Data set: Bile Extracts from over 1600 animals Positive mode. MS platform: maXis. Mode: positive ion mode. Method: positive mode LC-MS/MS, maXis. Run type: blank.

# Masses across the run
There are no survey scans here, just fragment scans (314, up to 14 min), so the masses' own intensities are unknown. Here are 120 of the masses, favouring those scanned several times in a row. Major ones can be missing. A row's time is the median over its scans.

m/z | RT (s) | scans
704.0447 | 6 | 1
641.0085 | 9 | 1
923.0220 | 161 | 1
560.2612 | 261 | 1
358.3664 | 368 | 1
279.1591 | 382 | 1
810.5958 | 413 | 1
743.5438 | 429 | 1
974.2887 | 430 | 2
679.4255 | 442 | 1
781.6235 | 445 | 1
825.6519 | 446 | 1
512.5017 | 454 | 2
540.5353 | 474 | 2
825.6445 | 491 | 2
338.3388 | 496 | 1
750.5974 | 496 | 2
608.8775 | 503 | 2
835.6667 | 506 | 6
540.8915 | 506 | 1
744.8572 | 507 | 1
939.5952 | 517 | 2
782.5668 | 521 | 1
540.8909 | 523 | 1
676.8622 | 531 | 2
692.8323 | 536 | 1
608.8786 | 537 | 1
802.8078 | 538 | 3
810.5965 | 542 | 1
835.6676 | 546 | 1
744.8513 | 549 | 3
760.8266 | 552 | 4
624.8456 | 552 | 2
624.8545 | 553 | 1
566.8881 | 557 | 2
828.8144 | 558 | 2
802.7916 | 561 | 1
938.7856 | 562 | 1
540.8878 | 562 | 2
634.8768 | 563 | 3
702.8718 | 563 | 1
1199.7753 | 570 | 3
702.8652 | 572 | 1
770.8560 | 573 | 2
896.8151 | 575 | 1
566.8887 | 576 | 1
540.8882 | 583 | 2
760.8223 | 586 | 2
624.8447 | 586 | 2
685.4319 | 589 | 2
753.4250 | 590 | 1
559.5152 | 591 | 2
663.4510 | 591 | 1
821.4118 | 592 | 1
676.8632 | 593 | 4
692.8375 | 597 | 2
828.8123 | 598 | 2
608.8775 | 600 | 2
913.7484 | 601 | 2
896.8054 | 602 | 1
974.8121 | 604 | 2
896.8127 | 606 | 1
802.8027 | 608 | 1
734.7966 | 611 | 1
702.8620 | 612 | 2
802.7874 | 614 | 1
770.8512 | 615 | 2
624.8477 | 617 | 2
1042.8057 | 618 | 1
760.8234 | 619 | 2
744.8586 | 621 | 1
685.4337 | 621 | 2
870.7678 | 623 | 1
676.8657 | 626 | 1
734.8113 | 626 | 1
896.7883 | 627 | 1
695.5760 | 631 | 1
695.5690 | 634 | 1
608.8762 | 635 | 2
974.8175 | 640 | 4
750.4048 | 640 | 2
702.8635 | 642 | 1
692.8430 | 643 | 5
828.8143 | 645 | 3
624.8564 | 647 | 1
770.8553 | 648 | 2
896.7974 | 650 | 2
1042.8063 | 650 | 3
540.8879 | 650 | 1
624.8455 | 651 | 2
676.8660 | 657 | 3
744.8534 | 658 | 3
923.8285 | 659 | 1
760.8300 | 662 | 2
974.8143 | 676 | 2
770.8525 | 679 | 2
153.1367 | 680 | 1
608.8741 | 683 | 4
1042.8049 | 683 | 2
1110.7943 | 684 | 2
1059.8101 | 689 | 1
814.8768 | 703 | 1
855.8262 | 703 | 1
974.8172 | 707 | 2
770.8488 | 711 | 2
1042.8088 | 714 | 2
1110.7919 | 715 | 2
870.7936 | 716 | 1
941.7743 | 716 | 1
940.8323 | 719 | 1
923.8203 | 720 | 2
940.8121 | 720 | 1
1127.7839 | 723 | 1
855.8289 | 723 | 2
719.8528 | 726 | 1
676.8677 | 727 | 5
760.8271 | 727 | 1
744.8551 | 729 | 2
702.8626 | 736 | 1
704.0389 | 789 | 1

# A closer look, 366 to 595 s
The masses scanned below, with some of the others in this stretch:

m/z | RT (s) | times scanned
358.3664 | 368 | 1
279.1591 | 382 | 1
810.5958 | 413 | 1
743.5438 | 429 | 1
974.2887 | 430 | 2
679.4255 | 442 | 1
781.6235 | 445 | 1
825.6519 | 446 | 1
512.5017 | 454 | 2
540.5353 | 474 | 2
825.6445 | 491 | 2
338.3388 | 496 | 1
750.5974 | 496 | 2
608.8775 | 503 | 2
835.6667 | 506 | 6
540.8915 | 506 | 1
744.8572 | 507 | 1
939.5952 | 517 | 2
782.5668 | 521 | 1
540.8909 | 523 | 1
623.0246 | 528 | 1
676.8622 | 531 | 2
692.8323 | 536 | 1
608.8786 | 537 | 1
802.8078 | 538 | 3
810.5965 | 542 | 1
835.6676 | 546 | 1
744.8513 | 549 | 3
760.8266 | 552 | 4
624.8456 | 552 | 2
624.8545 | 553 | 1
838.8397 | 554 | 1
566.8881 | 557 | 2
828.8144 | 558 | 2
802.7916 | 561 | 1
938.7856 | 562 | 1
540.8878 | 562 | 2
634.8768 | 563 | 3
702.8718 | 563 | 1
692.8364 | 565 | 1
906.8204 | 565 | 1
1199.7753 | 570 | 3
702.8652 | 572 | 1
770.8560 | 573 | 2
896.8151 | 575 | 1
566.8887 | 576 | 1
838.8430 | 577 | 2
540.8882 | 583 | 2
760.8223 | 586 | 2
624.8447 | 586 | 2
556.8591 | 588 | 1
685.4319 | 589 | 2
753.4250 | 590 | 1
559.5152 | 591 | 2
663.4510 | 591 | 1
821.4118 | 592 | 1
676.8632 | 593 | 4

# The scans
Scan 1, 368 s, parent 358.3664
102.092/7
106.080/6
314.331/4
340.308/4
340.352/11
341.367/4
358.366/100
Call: Ion formula probably C22H48NO2+.

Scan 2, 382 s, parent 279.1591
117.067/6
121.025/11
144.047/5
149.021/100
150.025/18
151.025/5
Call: Ion formula C16H23O4+; adduct and structure open. A better scan would help confirm this. Much of the strong signal is not assigned to this ion.

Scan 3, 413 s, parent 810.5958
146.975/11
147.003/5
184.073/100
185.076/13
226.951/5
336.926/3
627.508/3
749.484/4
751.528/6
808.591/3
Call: Probably PC 38:4, C46H84NO8P, as [M+H]+. A better scan would help confirm this.
Peak assignments:
  m/z 751.528 C43H76O8P+
  m/z 184.073 C5H15NO4P+

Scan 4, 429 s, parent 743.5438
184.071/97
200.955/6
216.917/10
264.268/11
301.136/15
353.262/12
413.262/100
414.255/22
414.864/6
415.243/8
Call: Ion formula probably C41H77NO8P+. The selected precursor is its M+1 isotope peak.

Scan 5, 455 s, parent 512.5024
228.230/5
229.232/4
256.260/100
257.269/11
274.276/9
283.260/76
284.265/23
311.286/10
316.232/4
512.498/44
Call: Ion formula C32H66NO3+; adduct and structure open. A better scan would help confirm this. Much of the strong signal is not assigned to this ion.

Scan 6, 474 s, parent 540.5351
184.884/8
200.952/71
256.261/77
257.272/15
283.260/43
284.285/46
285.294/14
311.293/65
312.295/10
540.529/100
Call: Ion formula probably C34H70NO3+. A better scan would help confirm this.
Peak assignments:
  m/z 540.529 C34H70NO3+ (precursor)
  m/z 311.293 C20H39O2+
  m/z 283.260 C18H35O2+
  m/z 256.261 C16H34NO+

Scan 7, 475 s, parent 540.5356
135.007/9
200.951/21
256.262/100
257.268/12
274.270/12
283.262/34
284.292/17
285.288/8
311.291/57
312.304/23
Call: Ion formula probably C34H70NO3+. A better scan would help confirm this.
Peak assignments:
  m/z 284.292 C18H38NO+
  m/z 283.262 C18H35O2+
  m/z 256.262 C16H34NO+

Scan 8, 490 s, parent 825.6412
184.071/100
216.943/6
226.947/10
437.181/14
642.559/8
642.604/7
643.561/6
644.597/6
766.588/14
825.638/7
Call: Ion formula probably C47H90N2O7P+.
Peak assignments:
  m/z 825.638 C47H90N2O7P+ (precursor)
  m/z 644.597 C42H78NO3+

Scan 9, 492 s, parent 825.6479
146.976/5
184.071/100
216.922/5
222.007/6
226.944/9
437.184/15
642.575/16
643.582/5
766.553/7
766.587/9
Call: Ion formula probably C47H90N2O7P+.

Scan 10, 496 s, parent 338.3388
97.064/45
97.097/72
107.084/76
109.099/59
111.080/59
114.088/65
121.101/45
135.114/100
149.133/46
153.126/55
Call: Ion formula C22H44NO+; adduct and structure open. A better scan would help confirm this. Much of the strong signal is not assigned to this ion.

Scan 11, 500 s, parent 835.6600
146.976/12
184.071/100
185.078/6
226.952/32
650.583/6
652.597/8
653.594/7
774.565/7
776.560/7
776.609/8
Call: Ion formula probably C47H93N2NaO6P+. A better scan would help confirm this.

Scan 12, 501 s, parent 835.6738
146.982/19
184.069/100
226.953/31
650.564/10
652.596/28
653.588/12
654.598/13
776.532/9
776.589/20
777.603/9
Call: Ion formula probably C49H92N2O6P+. A better scan would help confirm this.

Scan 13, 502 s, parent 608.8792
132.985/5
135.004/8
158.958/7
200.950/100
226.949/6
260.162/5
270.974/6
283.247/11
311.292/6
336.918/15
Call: Likely inorganic or metal-containing ion.

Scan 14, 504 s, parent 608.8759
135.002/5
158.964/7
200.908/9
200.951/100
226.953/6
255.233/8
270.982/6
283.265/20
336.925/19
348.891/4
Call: Likely inorganic or metal-containing ion.

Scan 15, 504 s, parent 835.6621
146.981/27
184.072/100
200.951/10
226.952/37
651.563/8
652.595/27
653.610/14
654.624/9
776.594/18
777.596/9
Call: Ion formula probably C49H92N2O6P+.
Peak assignments:
  m/z 776.594 C46H83NO6P+
  m/z 184.072 C5H15NO4P+

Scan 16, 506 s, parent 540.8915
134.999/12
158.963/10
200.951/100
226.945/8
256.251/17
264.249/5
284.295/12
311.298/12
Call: Likely inorganic or metal-containing ion.

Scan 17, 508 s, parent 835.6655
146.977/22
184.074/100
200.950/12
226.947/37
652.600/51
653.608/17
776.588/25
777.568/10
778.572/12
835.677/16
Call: Ion C49H92N2O6P+, likely [M+H]+ of C49H91N2O6P; structure open.
Peak assignments:
  m/z 835.677 C49H92N2O6P+ (precursor)
  m/z 776.588 C46H83NO6P+
  m/z 652.600 C44H78NO2+

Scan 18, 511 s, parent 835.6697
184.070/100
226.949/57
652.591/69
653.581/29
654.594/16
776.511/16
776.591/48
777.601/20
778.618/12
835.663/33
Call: Ion formula probably C49H92N2O6P+.

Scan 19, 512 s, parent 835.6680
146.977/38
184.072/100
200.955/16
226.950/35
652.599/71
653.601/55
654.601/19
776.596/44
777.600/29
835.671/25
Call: Ion formula probably C47H93N2NaO6P+.
Peak assignments:
  m/z 835.671 C47H93N2NaO6P+ (precursor)
  m/z 776.596 C44H84NNaO6P+

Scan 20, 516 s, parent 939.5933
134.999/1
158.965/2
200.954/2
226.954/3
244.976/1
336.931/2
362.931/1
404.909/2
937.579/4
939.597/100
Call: Ion formula probably C49H89NaO13P+. A better scan would help confirm this.

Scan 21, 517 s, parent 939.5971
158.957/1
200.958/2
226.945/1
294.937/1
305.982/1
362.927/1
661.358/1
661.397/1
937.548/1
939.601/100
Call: Ion formula probably C49H89NaO13P+. A better scan would help confirm this.

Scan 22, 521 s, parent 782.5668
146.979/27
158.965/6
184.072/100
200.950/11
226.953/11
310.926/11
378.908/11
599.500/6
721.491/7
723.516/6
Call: Probably PC 36:4, C44H80NO8P, as [M+H]+.
Peak assignments:
  m/z 599.500 C39H67O4+
  m/z 184.072 C5H15NO4P+

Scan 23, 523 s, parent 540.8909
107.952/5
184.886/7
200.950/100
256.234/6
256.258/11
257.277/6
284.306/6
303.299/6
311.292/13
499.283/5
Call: Likely inorganic or metal-containing ion.

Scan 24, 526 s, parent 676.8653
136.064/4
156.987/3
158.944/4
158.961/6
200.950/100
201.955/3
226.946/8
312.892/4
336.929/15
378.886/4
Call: Likely inorganic or metal-containing ion.

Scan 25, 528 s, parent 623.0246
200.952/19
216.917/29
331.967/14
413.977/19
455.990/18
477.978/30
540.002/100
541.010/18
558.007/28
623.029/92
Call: Likely inorganic or metal-containing ion. A better scan would help confirm this.

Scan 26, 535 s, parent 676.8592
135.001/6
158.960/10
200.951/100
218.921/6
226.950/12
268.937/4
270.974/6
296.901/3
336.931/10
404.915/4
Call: Likely inorganic or metal-containing ion.

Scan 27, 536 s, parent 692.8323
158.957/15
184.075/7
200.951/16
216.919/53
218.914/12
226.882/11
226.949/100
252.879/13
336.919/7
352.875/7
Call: Likely inorganic or metal-containing ion. A better scan would help confirm this.

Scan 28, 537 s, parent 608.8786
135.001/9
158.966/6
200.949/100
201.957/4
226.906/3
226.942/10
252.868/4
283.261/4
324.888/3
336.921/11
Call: Likely inorganic or metal-containing ion.

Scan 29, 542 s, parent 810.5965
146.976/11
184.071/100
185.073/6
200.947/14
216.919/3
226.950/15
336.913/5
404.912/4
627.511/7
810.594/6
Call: Ion formula C44H86NNaO8P+; adduct and structure open. A better scan would help confirm this.

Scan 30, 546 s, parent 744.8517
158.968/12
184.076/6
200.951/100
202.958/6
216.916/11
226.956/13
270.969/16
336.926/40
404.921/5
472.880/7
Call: Reads as salt cluster ion (C8H13O22PNa11+).

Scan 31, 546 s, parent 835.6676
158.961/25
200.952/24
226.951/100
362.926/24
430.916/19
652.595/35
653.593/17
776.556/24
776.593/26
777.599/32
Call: Ion formula probably C47H93N2NaO6P+. A better scan would help confirm this.

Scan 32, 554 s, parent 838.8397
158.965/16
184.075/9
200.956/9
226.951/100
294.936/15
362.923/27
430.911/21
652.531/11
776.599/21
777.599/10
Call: Likely salt cluster ion. A better scan would help confirm this.

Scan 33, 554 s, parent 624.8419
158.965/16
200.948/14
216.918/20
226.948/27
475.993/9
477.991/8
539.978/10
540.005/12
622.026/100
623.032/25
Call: Likely inorganic or metal-containing ion. A better scan would help confirm this.

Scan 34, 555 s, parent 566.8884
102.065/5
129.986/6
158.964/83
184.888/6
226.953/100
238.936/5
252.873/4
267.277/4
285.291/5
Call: Likely salt cluster ion. A better scan would help confirm this.

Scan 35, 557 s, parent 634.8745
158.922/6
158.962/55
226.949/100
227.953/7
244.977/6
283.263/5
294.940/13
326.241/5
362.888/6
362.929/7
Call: Likely salt cluster ion.

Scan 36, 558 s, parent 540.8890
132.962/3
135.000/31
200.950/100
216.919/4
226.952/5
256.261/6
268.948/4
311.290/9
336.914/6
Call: Likely inorganic or metal-containing ion.

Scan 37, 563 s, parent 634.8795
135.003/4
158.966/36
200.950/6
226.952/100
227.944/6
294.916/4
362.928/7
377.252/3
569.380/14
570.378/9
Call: Likely salt cluster ion.

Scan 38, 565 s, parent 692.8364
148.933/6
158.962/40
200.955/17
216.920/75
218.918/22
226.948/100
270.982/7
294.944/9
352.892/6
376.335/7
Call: Likely inorganic or metal-containing ion.

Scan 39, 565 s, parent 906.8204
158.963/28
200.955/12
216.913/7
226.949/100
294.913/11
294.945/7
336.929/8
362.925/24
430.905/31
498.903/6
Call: Likely salt cluster ion.

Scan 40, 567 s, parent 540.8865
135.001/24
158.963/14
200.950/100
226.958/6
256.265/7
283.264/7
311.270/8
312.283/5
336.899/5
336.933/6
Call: Likely inorganic or metal-containing ion.

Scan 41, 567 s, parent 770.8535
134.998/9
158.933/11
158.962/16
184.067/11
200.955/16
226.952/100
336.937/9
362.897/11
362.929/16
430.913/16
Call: Likely salt cluster ion.

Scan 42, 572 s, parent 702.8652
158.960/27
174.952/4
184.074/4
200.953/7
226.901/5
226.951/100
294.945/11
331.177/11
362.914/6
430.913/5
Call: Likely salt cluster ion.

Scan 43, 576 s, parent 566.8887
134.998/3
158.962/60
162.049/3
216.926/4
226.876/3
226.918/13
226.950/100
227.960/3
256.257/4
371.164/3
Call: Likely salt cluster ion.

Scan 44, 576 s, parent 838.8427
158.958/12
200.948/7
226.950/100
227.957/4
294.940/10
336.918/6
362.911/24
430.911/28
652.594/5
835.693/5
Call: Likely salt cluster ion. A better scan would help confirm this.

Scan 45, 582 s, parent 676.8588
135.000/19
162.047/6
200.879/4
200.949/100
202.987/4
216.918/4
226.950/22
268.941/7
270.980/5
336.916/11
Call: Likely inorganic or metal-containing ion.

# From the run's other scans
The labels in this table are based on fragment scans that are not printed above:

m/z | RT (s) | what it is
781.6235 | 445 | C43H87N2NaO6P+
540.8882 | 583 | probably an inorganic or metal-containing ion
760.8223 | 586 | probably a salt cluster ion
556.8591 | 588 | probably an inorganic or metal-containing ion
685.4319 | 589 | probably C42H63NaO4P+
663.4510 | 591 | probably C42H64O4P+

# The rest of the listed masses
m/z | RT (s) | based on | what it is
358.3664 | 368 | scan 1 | tentatively C22H48NO2+
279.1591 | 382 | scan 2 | probably C16H23O4+ (the spectrum may be mixed)
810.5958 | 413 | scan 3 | likely PC 38:4, C46H84NO8P [M+H]+
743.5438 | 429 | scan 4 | perhaps an isotope peak of C41H77NO8P+
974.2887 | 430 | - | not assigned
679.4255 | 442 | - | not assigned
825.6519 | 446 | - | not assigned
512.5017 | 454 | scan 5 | probably C32H66NO3+ (the spectrum may be mixed)
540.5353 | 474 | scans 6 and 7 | tentatively C34H70NO3+
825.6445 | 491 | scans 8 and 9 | tentatively C47H90N2O7P+
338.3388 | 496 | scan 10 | probably C22H44NO+ (the spectrum may be mixed)
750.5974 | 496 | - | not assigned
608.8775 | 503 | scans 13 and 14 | probably an inorganic or metal-containing ion
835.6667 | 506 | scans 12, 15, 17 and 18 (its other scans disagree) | probably C49H91N2O6P [M+H]+
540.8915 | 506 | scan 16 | probably an inorganic or metal-containing ion
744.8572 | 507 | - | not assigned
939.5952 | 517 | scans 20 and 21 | tentatively C49H89NaO13P+
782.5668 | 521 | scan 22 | likely PC 36:4, C44H80NO8P [M+H]+
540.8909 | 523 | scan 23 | probably an inorganic or metal-containing ion
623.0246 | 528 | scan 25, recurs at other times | probably an inorganic or metal-containing ion (perhaps background, or a peak's tail)
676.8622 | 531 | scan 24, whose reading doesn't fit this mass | not assigned
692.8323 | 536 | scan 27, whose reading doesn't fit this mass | not assigned
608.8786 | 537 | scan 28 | probably an inorganic or metal-containing ion
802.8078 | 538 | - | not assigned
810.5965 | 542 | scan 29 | probably C44H86NNaO8P+
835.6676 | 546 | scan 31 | tentatively C47H93N2NaO6P+
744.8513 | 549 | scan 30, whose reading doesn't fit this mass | not assigned
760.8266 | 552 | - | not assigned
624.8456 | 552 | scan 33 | probably an inorganic or metal-containing ion
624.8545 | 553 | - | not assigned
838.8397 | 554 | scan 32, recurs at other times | probably a salt cluster ion (perhaps background, or a peak's tail)
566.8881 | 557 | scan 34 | probably a salt cluster ion
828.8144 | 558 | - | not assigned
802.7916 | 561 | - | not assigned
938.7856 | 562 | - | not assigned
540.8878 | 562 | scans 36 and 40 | probably an inorganic or metal-containing ion
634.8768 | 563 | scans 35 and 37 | probably a salt cluster ion
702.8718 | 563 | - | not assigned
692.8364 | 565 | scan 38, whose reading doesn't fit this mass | not assigned
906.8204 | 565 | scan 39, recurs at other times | probably a salt cluster ion (perhaps background, or a peak's tail)
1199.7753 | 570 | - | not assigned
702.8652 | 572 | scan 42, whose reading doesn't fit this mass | not assigned
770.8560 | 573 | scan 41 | probably a salt cluster ion
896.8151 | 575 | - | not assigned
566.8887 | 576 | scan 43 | probably a salt cluster ion
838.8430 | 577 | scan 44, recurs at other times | probably a salt cluster ion (perhaps background, or a peak's tail)
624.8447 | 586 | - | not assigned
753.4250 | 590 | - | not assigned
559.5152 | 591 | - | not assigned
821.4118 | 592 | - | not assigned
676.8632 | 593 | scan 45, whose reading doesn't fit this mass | not assigned